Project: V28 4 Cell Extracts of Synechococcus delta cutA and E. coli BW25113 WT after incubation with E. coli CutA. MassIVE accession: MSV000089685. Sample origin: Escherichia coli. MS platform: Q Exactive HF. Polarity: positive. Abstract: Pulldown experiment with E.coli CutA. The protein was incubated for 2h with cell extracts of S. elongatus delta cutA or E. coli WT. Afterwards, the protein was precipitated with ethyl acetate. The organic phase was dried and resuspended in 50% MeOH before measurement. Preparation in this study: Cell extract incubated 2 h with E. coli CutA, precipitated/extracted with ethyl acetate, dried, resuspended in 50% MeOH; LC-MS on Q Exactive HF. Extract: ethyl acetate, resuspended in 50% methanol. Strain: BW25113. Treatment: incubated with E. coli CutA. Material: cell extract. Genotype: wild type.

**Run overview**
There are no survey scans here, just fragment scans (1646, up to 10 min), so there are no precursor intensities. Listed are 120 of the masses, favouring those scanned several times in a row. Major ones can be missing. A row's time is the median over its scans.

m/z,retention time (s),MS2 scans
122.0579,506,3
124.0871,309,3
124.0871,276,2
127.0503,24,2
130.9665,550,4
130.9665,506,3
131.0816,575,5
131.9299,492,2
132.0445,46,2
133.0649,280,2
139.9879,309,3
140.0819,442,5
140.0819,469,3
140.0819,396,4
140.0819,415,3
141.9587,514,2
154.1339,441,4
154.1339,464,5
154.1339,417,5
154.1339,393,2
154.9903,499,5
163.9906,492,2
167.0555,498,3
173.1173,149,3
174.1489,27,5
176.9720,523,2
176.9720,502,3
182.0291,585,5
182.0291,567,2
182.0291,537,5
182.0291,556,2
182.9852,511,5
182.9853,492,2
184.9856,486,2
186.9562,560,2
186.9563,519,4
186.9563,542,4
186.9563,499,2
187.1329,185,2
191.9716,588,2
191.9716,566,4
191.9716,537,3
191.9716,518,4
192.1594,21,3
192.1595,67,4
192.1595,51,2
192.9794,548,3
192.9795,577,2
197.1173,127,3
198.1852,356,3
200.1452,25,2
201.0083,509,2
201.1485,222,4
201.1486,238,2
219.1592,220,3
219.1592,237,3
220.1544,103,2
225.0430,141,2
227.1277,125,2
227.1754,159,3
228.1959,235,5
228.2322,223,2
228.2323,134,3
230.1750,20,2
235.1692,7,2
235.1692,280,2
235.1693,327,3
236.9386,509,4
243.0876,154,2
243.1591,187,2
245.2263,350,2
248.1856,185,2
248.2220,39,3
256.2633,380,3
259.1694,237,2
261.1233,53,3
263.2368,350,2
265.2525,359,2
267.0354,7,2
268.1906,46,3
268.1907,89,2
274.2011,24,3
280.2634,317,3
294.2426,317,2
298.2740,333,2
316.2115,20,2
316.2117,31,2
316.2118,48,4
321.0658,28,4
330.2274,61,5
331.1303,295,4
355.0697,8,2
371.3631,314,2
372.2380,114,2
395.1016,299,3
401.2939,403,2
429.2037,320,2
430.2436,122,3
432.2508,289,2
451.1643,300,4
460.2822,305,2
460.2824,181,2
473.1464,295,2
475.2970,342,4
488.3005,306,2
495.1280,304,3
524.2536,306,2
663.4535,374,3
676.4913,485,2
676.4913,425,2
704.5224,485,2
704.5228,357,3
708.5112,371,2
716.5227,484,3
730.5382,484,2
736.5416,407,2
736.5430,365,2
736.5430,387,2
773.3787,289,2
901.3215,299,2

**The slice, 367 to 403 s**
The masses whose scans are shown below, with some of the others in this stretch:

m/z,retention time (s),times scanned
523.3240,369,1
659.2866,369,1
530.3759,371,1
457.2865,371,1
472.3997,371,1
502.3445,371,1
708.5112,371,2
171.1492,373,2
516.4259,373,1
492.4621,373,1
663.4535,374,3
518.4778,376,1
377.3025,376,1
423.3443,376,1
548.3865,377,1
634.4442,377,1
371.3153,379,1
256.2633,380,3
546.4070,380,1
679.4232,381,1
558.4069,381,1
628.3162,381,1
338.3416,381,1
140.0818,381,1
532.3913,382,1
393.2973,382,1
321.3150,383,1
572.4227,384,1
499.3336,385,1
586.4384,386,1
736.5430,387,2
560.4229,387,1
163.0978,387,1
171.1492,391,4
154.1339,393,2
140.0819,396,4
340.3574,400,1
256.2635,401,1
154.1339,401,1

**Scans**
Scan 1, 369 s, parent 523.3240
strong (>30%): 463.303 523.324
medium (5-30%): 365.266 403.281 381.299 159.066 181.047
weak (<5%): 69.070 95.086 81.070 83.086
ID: Assigned ions: 381.299 C21H42NaO4+, 181.047 C7H10NaO4+, 159.066 C7H11O4+, 69.070 C5H9+. Composition C27H48NaO8+; not identified further.

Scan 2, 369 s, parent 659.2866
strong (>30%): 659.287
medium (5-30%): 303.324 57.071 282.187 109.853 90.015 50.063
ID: Ion formula probably C33H50NaO8P2+. Another ion of the same compound would help confirm this.

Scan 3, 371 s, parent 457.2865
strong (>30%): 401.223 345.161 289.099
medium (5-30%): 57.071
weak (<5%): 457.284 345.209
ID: Assigned ions: 345.161 C20H26O3P+, 57.071 C4H9+. Likely formula C28H41O3P ([M+H]+, ion C28H42O3P+).

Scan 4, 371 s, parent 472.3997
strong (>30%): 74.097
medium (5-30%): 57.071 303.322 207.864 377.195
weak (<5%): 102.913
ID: Ranked ion formulas (unconfirmed): C27H54NO5+ 0.55. Assuming C27H54NO5+: assigned ions: 74.097 C4H12N+, 57.071 C4H9+.

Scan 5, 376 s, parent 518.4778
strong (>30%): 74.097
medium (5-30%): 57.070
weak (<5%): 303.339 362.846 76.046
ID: Small ions: 74.097 C4H12N+, 57.070 C4H9+. Ranked ion formulas (unconfirmed): C30H64NO5+ 0.63.

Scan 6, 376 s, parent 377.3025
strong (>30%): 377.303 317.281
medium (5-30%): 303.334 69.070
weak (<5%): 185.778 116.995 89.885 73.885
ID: Composition C22H42NaO3+; not identified further. A better scan would help confirm this.

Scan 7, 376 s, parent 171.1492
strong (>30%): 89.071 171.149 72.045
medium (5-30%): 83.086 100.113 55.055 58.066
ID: Fragment formulas: 89.071 C3H9N2O+, 72.045 C3H6NO+. Likely formula C9H18N2O ([M+H]+, ion C9H19N2O+). Estimated probability 0.90.
Structure candidates for C9H18N2O [M+H]+, most likely first: 28% 3-Cyclohexyl-1,1-dimethylurea, CN(C)C(=O)NC1CCCCC1 | 72% something else

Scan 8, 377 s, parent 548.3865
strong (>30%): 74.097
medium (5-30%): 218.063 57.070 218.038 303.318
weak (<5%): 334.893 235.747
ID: Small ions: 74.097 C4H12N+, 57.070 C4H9+.

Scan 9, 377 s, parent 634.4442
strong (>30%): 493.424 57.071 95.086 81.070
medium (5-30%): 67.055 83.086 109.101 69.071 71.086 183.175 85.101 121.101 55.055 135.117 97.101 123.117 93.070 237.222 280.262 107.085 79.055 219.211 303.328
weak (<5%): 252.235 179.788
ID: Lipid: PE 28:1 (C33H64NO8P, [M+H]+).

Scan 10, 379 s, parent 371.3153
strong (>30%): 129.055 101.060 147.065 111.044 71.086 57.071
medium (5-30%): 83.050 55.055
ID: Fragment formulas: 147.065 C6H11O4+, 129.055 C6H9O3+, 111.044 C6H7O2+, 101.060 C5H9O2+, 71.086 C5H11+, 57.071 C4H9+. [M+H]+ of Di(2-ethylhexyl) adipate (C22H42O4); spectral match. CCCCC(CC)COC(=O)CCCCC(=O)OCC(CC)CCCC

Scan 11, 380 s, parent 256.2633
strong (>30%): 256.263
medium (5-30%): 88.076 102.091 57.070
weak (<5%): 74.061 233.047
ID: Fragment formulas: 102.091 C5H12NO+, 88.076 C4H10NO+, 74.061 C3H8NO+, 57.070 C4H9+. Tentatively Palmitamide, CCCCCCCCCCCCCCCC(N)=O or a related isomer (C16H33NO, [M+H]+). Estimated probability 0.61.
Structure candidates for C16H33NO [M+H]+, most likely first: 48% Palmitamide, CCCCCCCCCCCCCCCC(N)=O | 52% something else

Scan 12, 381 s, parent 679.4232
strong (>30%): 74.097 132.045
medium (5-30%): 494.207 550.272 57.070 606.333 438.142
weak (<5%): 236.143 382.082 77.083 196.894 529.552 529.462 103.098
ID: Small ions: 74.097 C4H12N+, 57.070 C4H9+.

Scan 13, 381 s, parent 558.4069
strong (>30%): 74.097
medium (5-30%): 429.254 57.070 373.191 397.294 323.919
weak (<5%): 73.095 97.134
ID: Small ions: 74.097 C4H12N+, 57.070 C4H9+.

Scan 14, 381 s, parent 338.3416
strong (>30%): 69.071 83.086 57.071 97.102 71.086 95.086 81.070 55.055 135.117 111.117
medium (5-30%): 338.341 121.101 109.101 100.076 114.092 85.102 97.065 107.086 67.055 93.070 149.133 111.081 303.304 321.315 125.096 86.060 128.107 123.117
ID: Losses from the precursor: NH3 to 321.315. Assigned ions: 97.102 C7H13+, 95.086 C7H11+, 83.086 C6H11+, 71.086 C5H11+, 69.071 C5H9+, 57.071 C4H9+. Likely formula C22H43NO ([M+H]+, ion C22H44NO+). Estimated probability 0.93. Class: Fatty Acyls.

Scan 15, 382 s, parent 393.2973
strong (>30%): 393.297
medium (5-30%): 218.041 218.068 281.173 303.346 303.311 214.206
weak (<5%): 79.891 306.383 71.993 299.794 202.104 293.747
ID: Appears at about the same time as scan 10, and the two masses fit one molecule, C22H42O4, as [M+H]+ there and [M+Na]+ here. That would make the ion C22H42NaO4+.

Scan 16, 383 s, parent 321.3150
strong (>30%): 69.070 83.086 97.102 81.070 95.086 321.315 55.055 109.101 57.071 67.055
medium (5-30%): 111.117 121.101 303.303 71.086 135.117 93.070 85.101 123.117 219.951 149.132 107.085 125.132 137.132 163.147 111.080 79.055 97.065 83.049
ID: Comes out with scan 14, and together they fit one molecule, C22H43NO, as [M+H]+ there and [M+H-NH3]+ here. So this ion is probably C22H41O+.

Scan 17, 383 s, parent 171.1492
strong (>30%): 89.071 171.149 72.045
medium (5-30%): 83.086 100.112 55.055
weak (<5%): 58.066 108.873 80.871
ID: Likely formula C9H18N2O ([M+H]+, ion C9H19N2O+). Estimated probability 0.90.
Structure candidates for C9H18N2O [M+H]+, most likely first: 28% 3-Cyclohexyl-1,1-dimethylurea, CN(C)C(=O)NC1CCCCC1 | 72% something else

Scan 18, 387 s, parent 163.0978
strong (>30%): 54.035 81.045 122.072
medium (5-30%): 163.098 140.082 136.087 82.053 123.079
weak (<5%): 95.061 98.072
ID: Fragments: 122.072 C6H8N3+, 81.045 C4H5N2+, 54.035 C3H4N+. Composition C8H11N4+; not identified further. Estimated probability 1.00.

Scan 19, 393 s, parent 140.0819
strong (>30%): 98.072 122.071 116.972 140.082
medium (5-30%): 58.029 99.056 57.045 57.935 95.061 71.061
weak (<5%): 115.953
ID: Assigned product ions: 122.071 C6H8N3+, 99.056 C4H7N2O+, 98.072 C4H8N3+, 95.061 C5H7N2+, 58.029 C2H4NO+, 57.045 C2H5N2+. Likely formula C6H9N3O ([M+H]+, ion C6H10N3O+). Estimated probability 0.97. Class: Organonitrogen compounds.
Structure candidates for C6H9N3O [M+H]+, most likely first: 7% N-(1-methylpyrazol-4-yl)acetamide, CC(=O)Nc1cnn(C)c1 | 6% N-(2-methyl-1H-imidazol-5-yl)acetamide, CC(=O)Nc1cnc(C)[nH]1 | 87% something else

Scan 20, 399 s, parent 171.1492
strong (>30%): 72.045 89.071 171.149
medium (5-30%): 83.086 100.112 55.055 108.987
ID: Assigned ions: 89.071 C3H9N2O+, 72.045 C3H6NO+. Likely formula C9H18N2O ([M+H]+, ion C9H19N2O+). Estimated probability 0.90.
Structure candidates for C9H18N2O [M+H]+, most likely first: 28% 3-Cyclohexyl-1,1-dimethylurea, CN(C)C(=O)NC1CCCCC1 | 72% something else

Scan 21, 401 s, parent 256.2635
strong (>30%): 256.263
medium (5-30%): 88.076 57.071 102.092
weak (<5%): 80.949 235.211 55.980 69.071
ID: Assigned product ions: 102.092 C5H12NO+, 88.076 C4H10NO+, 57.071 C4H9+. Likely Palmitamide, CCCCCCCCCCCCCCCC(N)=O or a close isomer (C16H33NO, [M+H]+). Estimated probability 0.83. Class: Fatty Acyls.

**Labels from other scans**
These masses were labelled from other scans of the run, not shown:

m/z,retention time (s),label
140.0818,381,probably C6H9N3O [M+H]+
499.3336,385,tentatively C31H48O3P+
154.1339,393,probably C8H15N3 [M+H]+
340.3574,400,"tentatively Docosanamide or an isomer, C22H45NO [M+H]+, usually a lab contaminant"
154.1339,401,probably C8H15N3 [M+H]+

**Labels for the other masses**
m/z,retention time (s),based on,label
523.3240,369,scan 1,probably C27H48NaO8+
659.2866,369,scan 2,tentatively C33H50NaO8P2+
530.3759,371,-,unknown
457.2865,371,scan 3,probably C28H41O3P [M+H]+
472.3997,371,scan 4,unknown
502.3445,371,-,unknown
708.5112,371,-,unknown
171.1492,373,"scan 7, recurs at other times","probably C9H18N2O [M+H]+ (perhaps background, or a peak's tail)"
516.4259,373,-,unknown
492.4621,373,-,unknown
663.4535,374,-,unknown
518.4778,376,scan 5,unknown
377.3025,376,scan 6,probably C22H42NaO3+
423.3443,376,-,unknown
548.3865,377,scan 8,unknown
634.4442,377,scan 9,"PE 28:1, C33H64NO8P [M+H]+"
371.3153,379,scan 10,"putatively Di(2-ethylhexyl) adipate, C22H42O4 [M+H]+, usually a lab contaminant"
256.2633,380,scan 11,"tentatively Palmitamide or an isomer, C16H33NO [M+H]+, usually a lab contaminant"
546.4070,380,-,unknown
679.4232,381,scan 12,unknown
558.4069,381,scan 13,unknown
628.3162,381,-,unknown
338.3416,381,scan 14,probably C22H43NO [M+H]+
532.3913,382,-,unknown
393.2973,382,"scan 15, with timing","probably [M+Na]+ of the molecule that gives 371.3153 (putatively Di(2-ethylhexyl) adipate), usually a lab contaminant"
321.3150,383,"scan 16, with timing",probably [M+H-NH3]+ of the molecule that gives 338.3416 (C22H43NO)
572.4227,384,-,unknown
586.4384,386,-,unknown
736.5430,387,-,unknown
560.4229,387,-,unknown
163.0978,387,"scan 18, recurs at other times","C8H11N4+ (perhaps background, or a peak's tail)"
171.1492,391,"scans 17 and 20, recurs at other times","probably C9H18N2O [M+H]+ (perhaps background, or a peak's tail)"
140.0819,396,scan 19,probably C6H9N3O [M+H]+
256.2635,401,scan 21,"likely Palmitamide or an isomer, C16H33NO [M+H]+, usually a lab contaminant"

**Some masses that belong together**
- At 379 s, 2 masses probably come from one molecule, putatively Di(2-ethylhexyl) adipate (C22H42O4), usually a lab contaminant: 371.3153 [M+H]+ and 393.2973 [M+Na]+.
- At 381 s, 2 masses probably come from one molecule, C22H43NO: 338.3416 [M+H]+ and 321.3150 [M+H-NH3]+.